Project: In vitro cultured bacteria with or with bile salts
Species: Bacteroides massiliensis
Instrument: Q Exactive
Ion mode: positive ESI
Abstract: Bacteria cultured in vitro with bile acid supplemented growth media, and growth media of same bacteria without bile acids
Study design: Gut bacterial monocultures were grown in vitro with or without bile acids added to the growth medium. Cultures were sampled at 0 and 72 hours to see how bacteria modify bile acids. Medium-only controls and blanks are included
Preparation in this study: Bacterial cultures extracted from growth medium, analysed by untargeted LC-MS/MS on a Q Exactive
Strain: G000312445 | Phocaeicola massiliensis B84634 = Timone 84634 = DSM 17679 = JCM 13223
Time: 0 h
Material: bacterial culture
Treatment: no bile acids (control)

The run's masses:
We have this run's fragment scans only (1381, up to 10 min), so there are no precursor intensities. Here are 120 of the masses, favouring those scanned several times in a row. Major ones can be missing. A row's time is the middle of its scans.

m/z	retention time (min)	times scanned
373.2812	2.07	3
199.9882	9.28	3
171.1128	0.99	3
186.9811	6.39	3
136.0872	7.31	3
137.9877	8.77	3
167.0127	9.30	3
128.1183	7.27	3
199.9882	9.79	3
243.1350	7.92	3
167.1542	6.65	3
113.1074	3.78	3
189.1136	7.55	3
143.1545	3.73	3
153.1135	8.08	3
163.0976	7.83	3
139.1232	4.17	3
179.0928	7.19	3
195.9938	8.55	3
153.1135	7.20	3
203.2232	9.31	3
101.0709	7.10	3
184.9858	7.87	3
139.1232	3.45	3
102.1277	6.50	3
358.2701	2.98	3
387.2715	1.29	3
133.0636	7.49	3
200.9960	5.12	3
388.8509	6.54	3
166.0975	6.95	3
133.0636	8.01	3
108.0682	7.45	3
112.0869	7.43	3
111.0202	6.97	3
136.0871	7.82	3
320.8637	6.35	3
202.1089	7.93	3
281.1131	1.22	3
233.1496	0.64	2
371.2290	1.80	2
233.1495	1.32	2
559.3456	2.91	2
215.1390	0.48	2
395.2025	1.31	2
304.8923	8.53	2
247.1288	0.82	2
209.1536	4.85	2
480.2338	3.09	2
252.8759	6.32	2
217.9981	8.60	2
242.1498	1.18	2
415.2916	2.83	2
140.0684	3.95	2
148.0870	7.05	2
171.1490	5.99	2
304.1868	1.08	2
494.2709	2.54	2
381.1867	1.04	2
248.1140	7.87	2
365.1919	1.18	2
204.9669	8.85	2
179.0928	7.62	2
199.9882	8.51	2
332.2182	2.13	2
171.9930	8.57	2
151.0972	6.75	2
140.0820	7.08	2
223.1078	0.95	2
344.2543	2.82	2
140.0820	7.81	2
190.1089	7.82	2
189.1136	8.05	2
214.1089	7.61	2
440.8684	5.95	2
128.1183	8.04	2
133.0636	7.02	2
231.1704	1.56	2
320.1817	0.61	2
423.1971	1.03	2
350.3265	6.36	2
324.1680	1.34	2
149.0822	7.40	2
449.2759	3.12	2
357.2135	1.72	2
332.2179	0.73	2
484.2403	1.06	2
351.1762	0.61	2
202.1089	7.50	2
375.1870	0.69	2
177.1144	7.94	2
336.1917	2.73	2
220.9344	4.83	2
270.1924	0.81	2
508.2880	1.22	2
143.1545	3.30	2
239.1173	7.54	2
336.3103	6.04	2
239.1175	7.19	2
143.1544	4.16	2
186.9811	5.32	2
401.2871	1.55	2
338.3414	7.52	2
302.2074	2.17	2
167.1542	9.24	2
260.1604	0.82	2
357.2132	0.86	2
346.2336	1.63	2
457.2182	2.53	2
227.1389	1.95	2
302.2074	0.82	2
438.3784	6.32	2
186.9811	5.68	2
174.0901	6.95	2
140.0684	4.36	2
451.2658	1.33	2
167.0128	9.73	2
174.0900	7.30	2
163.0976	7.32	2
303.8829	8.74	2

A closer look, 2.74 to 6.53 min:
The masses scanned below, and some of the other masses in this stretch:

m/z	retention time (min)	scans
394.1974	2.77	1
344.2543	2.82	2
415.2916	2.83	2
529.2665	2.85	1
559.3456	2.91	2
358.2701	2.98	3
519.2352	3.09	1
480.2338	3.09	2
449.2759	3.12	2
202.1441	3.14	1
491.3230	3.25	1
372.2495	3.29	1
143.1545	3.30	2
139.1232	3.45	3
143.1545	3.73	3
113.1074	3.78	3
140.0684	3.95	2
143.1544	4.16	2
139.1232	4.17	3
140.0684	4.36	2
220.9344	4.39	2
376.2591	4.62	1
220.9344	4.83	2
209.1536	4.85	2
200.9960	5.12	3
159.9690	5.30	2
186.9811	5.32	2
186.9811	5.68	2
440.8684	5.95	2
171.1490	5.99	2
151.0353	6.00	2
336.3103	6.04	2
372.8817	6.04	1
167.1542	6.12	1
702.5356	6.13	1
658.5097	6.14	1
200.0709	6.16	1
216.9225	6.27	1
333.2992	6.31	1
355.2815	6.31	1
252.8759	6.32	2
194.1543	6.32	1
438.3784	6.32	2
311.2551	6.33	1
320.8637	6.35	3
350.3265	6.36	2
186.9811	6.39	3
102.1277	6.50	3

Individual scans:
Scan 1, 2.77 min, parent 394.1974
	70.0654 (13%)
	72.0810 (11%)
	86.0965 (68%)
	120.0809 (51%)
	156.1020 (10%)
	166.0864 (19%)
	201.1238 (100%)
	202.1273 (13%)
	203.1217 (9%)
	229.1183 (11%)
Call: C19H28N3O6+; most likely C19H27N3O6 as [M+H]+. No structure assigned. (p = 0.96). Class: Polypeptides.
Structure candidates for C19H27N3O6 [M+H]+, most likely first:
- Asp-Ile-Phe, CCC(C)C(NC(=O)C(N)CC(=O)O)C(=O)NC(Cc1ccccc1)C(=O)O, p=0.52
- Asp-Leu-Phe, CC(C)CC(NC(=O)C(N)CC(=O)O)C(=O)NC(Cc1ccccc1)C(=O)O, p=0.07
- none of these, p=0.41
Peak assignments:
- 70.0654 = C4H8N+
- 72.0810 = C4H10N+
- 86.0965 = C5H12N+
- 120.0809 = C8H10N+
- 156.1020 = C8H14NO2+
- 166.0864 = C9H12NO2+
- 201.1238 = C9H17N2O3+
- 229.1183 = C10H17N2O4+

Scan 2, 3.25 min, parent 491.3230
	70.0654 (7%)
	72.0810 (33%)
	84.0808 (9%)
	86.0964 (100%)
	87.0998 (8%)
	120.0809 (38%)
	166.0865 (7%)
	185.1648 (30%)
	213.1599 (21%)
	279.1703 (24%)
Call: C26H43N4O5+; most likely C26H42N4O5 as [M+H]+. No structure assigned. (p = 0.97).
Peak assignments:
- 70.0654 = C4H8N+
- 72.0810 = C4H10N+
- 84.0808 = C5H10N+
- 86.0964 = C5H12N+
- 120.0809 = C8H10N+
- 166.0865 = C9H12NO2+
- 185.1648 = C10H21N2O+
- 213.1599 = C11H21N2O2+
- 279.1703 = C15H23N2O3+

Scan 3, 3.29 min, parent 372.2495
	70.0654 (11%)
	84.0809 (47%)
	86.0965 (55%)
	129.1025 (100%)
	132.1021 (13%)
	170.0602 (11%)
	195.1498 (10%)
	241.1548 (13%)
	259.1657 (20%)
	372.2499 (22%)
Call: C18H34N3O5+; most likely C18H33N3O5 as [M+H]+. No structure assigned. (p = 0.88). Class: Carboxylic acids and derivatives.
Peak assignments:
- 70.0654 = C4H8N+
- 84.0809 = C5H10N+
- 86.0965 = C5H12N+
- 129.1025 = C6H13N2O+
- 132.1021 = C6H14NO2+
- 170.0602 = C11H8NO+
- 195.1498 = C11H19N2O+
- 241.1548 = C12H21N2O3+
- 259.1657 = C12H23N2O4+
- 372.2499 = C18H34N3O5+ precursor

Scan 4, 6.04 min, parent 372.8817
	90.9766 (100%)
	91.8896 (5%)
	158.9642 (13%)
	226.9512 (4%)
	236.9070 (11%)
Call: Likely inorganic or metal-containing ion. (p = 0.80)

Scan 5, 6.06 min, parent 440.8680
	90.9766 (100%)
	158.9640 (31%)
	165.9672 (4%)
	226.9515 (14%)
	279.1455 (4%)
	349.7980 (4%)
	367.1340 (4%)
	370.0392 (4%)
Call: Likely inorganic or metal-containing ion. (p = 0.80)

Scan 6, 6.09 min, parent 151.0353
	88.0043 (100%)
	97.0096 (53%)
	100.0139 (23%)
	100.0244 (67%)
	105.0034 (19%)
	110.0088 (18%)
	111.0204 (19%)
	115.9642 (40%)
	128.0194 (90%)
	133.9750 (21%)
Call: Likely magnesium adduct ion: MgC5H7N2O2+. A better scan would help confirm this. (p = 0.77)

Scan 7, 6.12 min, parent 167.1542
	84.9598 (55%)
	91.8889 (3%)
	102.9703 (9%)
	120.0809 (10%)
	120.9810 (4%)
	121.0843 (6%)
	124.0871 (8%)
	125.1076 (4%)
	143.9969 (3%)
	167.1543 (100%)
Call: Best ion formula, uncertain: C10H19N2+. This spectrum alone may not be enough to confirm it.

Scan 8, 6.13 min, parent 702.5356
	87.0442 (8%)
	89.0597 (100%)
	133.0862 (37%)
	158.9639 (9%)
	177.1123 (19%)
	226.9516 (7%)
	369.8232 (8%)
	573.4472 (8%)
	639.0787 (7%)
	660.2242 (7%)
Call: Best ion formula, uncertain: C35H76NO12+. This spectrum alone may not be enough to confirm it. (p = 0.64).
Structure candidates for C35H72O12 [M+NH4]+, most likely first:
- CCCCCCCCCCCCCOCCOCCOCCOCCOCCOCCOCCOCCOCCOCCOCCO, p=0.21
- CC(C)CCCCCCCCCCOCCOCCOCCOCCOCCOCCOCCOCCOCCOCCOCCO, p=0.04
- none of these, p=0.75
Peak assignments:
- 87.0442 = C4H7O2+
- 89.0597 = C4H9O2+
- 133.0862 = C6H13O3+
- 177.1123 = C8H17O4+

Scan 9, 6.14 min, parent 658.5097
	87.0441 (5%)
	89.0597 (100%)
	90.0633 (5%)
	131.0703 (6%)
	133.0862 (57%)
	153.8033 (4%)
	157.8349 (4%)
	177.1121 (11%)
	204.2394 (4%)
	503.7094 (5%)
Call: C33H72NO11+; most likely C33H68O11 as [M+NH4]+. No structure assigned. (p = 0.76). Class: Organooxygen compounds.
Structure candidates for C33H68O11 [M+NH4]+, most likely first:
- C13-Alcohol-10-ethoxylate, CCCCCCCCCCCCCOCCOCCOCCOCCOCCOCCOCCOCCOCCOCCO, p=0.23
- CCCCCCCCCCCC(C)OCCOCCOCCOCCOCCOCCOCCOCCOCCOCCO, p=0.20
- CC(C)CCCCCCCCCCOCCOCCOCCOCCOCCOCCOCCOCCOCCOCCO, p=0.05
- none of these, p=0.52
Peak assignments:
- 87.0441 = C4H7O2+
- 89.0597 = C4H9O2+
- 131.0703 = C6H11O3+
- 133.0862 = C6H13O3+
- 177.1121 = C8H17O4+

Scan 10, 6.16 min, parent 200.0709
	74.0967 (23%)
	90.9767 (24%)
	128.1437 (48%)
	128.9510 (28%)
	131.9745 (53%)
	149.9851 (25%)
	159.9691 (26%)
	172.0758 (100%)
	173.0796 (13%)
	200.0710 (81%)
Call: Best ion formula, uncertain: C12H10NO2+. This spectrum alone may not be enough to confirm it. Much of the strong signal is not assigned to this ion.

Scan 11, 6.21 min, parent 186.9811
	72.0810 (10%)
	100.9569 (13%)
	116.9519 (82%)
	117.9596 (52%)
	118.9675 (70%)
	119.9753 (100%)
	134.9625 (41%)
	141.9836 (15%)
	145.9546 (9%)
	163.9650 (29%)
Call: Likely inorganic or metal-containing ion. (p = 0.80)

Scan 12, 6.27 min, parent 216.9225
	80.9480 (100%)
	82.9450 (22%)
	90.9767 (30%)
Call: Likely salt cluster ion: C2O2ClF3Na3+. (p = 0.97)

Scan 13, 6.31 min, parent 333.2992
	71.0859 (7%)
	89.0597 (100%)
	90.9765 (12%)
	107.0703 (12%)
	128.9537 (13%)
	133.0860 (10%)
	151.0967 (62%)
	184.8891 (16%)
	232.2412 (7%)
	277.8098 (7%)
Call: Tentatively 2-[2-(2-tridecoxyethoxy)ethoxy]ethanol, CCCCCCCCCCCCCOCCOCCOCCO or a related isomer (C19H40O4, [M+H]+). (p = 0.68). Class: Organooxygen compounds.
Peak assignments:
- 71.0859 = C5H11+
- 107.0703 = C4H11O3+
- 151.0967 = C6H15O4+

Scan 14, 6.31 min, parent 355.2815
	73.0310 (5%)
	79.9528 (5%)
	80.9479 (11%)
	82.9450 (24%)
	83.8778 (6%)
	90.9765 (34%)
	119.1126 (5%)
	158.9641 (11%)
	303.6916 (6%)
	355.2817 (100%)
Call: Comes out with scan 13, and the two masses fit one molecule, C19H40O4, as [M+H]+ there and [M+Na]+ here. That would make the ion C19H40NaO4+.

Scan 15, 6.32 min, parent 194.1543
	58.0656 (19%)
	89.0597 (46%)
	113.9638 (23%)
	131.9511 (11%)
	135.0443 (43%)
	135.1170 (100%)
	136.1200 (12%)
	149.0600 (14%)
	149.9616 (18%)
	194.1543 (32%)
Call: Best ion formula, uncertain: C12H20NO+. This spectrum alone may not be enough to confirm it.

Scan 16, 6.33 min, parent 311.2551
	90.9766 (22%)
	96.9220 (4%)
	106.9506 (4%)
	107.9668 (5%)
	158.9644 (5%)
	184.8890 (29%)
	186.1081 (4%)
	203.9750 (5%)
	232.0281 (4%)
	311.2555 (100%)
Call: The ion is C17H36NaO3+. Another ion of the same compound would help confirm this.

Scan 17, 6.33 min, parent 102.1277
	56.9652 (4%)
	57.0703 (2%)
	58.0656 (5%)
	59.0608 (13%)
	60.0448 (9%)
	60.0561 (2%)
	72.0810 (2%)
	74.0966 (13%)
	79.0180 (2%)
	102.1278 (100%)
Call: C6H16N+; most likely C6H15N as [M+H]+. No structure assigned.

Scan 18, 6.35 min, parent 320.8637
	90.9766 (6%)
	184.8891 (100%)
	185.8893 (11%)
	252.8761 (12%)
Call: Likely inorganic or metal-containing ion. (p = 0.80)

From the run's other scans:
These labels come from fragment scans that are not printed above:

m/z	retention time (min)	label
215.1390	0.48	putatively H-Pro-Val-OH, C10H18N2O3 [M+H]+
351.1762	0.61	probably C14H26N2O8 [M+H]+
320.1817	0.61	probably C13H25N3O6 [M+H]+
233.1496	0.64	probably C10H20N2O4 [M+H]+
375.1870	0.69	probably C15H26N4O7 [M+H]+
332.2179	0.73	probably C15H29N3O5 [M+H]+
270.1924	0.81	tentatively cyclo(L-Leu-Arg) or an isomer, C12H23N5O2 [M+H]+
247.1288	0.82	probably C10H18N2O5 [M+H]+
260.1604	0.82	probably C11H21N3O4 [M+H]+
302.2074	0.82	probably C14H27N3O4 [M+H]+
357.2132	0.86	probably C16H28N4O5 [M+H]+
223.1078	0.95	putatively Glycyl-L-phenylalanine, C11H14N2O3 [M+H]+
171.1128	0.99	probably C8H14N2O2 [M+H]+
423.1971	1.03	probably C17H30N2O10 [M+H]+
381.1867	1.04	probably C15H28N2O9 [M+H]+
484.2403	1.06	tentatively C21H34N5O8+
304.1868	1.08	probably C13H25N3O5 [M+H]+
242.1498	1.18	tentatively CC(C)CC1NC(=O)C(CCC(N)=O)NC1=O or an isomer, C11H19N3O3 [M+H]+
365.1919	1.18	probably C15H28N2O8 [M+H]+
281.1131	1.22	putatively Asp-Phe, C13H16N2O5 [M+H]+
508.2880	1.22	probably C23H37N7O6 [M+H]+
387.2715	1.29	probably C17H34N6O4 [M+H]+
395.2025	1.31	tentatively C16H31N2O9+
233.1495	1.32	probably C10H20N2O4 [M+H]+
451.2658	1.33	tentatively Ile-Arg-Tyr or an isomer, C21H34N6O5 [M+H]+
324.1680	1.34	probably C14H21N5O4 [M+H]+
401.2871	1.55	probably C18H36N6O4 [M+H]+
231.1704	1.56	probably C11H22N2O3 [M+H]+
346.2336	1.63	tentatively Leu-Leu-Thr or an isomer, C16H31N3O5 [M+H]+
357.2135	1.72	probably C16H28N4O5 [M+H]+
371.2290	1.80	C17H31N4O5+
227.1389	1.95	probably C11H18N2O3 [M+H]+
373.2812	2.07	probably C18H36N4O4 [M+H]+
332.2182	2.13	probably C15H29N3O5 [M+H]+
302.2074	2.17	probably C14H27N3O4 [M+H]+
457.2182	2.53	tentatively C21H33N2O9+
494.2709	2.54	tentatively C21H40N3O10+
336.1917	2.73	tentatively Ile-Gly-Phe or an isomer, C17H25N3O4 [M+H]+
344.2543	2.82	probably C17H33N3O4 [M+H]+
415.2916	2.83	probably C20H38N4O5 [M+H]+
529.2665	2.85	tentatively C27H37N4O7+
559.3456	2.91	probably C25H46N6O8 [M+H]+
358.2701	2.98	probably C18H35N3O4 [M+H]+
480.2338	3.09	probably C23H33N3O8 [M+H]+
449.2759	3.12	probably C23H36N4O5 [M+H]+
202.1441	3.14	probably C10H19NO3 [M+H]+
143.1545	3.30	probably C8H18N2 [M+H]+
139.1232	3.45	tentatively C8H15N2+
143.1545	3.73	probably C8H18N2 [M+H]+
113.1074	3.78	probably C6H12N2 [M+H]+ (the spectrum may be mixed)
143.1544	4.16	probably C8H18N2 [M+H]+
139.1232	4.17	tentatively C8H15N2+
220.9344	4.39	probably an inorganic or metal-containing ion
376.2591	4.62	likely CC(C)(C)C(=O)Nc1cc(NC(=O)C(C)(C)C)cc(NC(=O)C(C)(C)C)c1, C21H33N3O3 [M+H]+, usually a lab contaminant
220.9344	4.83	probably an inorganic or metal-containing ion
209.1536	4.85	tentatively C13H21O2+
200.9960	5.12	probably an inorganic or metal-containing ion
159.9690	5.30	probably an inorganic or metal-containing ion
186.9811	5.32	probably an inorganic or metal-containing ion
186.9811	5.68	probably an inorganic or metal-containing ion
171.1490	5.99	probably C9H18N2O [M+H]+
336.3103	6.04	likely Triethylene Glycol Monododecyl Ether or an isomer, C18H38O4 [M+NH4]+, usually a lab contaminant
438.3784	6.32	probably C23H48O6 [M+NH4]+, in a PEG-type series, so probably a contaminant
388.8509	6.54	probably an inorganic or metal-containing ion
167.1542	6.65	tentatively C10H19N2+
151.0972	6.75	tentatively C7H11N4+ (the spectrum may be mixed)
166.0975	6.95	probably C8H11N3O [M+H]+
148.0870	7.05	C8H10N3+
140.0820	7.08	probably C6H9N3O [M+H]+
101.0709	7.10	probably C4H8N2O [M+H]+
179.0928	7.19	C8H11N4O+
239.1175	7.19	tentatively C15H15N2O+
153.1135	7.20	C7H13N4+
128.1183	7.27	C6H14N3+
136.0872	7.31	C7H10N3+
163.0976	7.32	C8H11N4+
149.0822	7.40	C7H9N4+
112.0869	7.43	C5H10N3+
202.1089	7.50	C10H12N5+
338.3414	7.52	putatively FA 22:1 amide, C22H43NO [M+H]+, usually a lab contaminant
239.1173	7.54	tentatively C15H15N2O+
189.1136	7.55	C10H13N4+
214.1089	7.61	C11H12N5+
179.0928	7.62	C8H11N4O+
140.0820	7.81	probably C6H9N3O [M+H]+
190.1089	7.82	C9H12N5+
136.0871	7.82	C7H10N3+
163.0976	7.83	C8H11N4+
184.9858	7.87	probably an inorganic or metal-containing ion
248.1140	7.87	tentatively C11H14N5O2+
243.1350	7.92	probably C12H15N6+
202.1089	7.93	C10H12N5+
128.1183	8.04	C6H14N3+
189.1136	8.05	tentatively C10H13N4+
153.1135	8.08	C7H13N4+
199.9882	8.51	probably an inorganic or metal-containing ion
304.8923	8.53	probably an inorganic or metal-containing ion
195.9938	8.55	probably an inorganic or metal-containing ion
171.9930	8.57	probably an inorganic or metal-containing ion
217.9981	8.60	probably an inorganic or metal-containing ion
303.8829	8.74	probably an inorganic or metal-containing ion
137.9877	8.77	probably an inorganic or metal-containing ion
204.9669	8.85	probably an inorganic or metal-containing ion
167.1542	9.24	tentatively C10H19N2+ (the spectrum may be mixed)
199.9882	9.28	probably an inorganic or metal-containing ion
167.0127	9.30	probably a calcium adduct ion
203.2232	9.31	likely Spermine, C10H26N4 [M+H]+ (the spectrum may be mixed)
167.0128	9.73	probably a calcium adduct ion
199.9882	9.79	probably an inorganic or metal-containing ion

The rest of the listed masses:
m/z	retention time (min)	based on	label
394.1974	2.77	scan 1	probably C19H27N3O6 [M+H]+
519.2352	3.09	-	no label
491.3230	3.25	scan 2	probably C26H42N4O5 [M+H]+
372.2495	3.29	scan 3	probably C18H33N3O5 [M+H]+
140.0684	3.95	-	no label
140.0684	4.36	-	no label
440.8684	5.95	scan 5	probably an inorganic or metal-containing ion
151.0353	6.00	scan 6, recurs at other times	probably a magnesium adduct ion (perhaps background, or a peak's tail)
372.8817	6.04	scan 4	probably an inorganic or metal-containing ion
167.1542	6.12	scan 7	tentatively C10H19N2+
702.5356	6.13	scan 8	tentatively C35H76NO12+
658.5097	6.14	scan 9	probably C33H68O11 [M+NH4]+
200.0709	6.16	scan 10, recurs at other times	tentatively C12H10NO2+ (the spectrum may be mixed) (perhaps background, or a peak's tail)
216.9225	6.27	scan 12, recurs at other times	probably a salt cluster ion (perhaps background, or a peak's tail)
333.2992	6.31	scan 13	tentatively 2-[2-(2-tridecoxyethoxy)ethoxy]ethanol or an isomer, C19H40O4 [M+H]+, usually a lab contaminant
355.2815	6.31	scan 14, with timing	probably [M+Na]+ of the molecule that gives 333.2992 (tentatively 2-[2-(2-tridecoxyethoxy)ethoxy]ethanol or an isomer), usually a lab contaminant
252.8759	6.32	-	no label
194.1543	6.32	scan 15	tentatively C12H20NO+
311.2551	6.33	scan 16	probably C17H36NaO3+
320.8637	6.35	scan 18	probably an inorganic or metal-containing ion
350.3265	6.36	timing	probably [M+NH4]+ of the molecule that gives 333.2992 (tentatively 2-[2-(2-tridecoxyethoxy)ethoxy]ethanol or an isomer), usually a lab contaminant
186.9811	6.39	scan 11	probably an inorganic or metal-containing ion
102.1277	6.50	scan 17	probably C6H15N [M+H]+
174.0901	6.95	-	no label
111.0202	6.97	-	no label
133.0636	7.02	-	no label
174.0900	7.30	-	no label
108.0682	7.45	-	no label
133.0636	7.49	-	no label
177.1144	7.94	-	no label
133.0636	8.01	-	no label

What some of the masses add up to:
- At 6.31 min, 3 masses probably come from one molecule, tentatively 2-[2-(2-tridecoxyethoxy)ethoxy]ethanol or an isomer (C19H40O4), usually a lab contaminant: 333.2992 [M+H]+, 355.2815 [M+Na]+ and 350.3265 [M+NH4]+.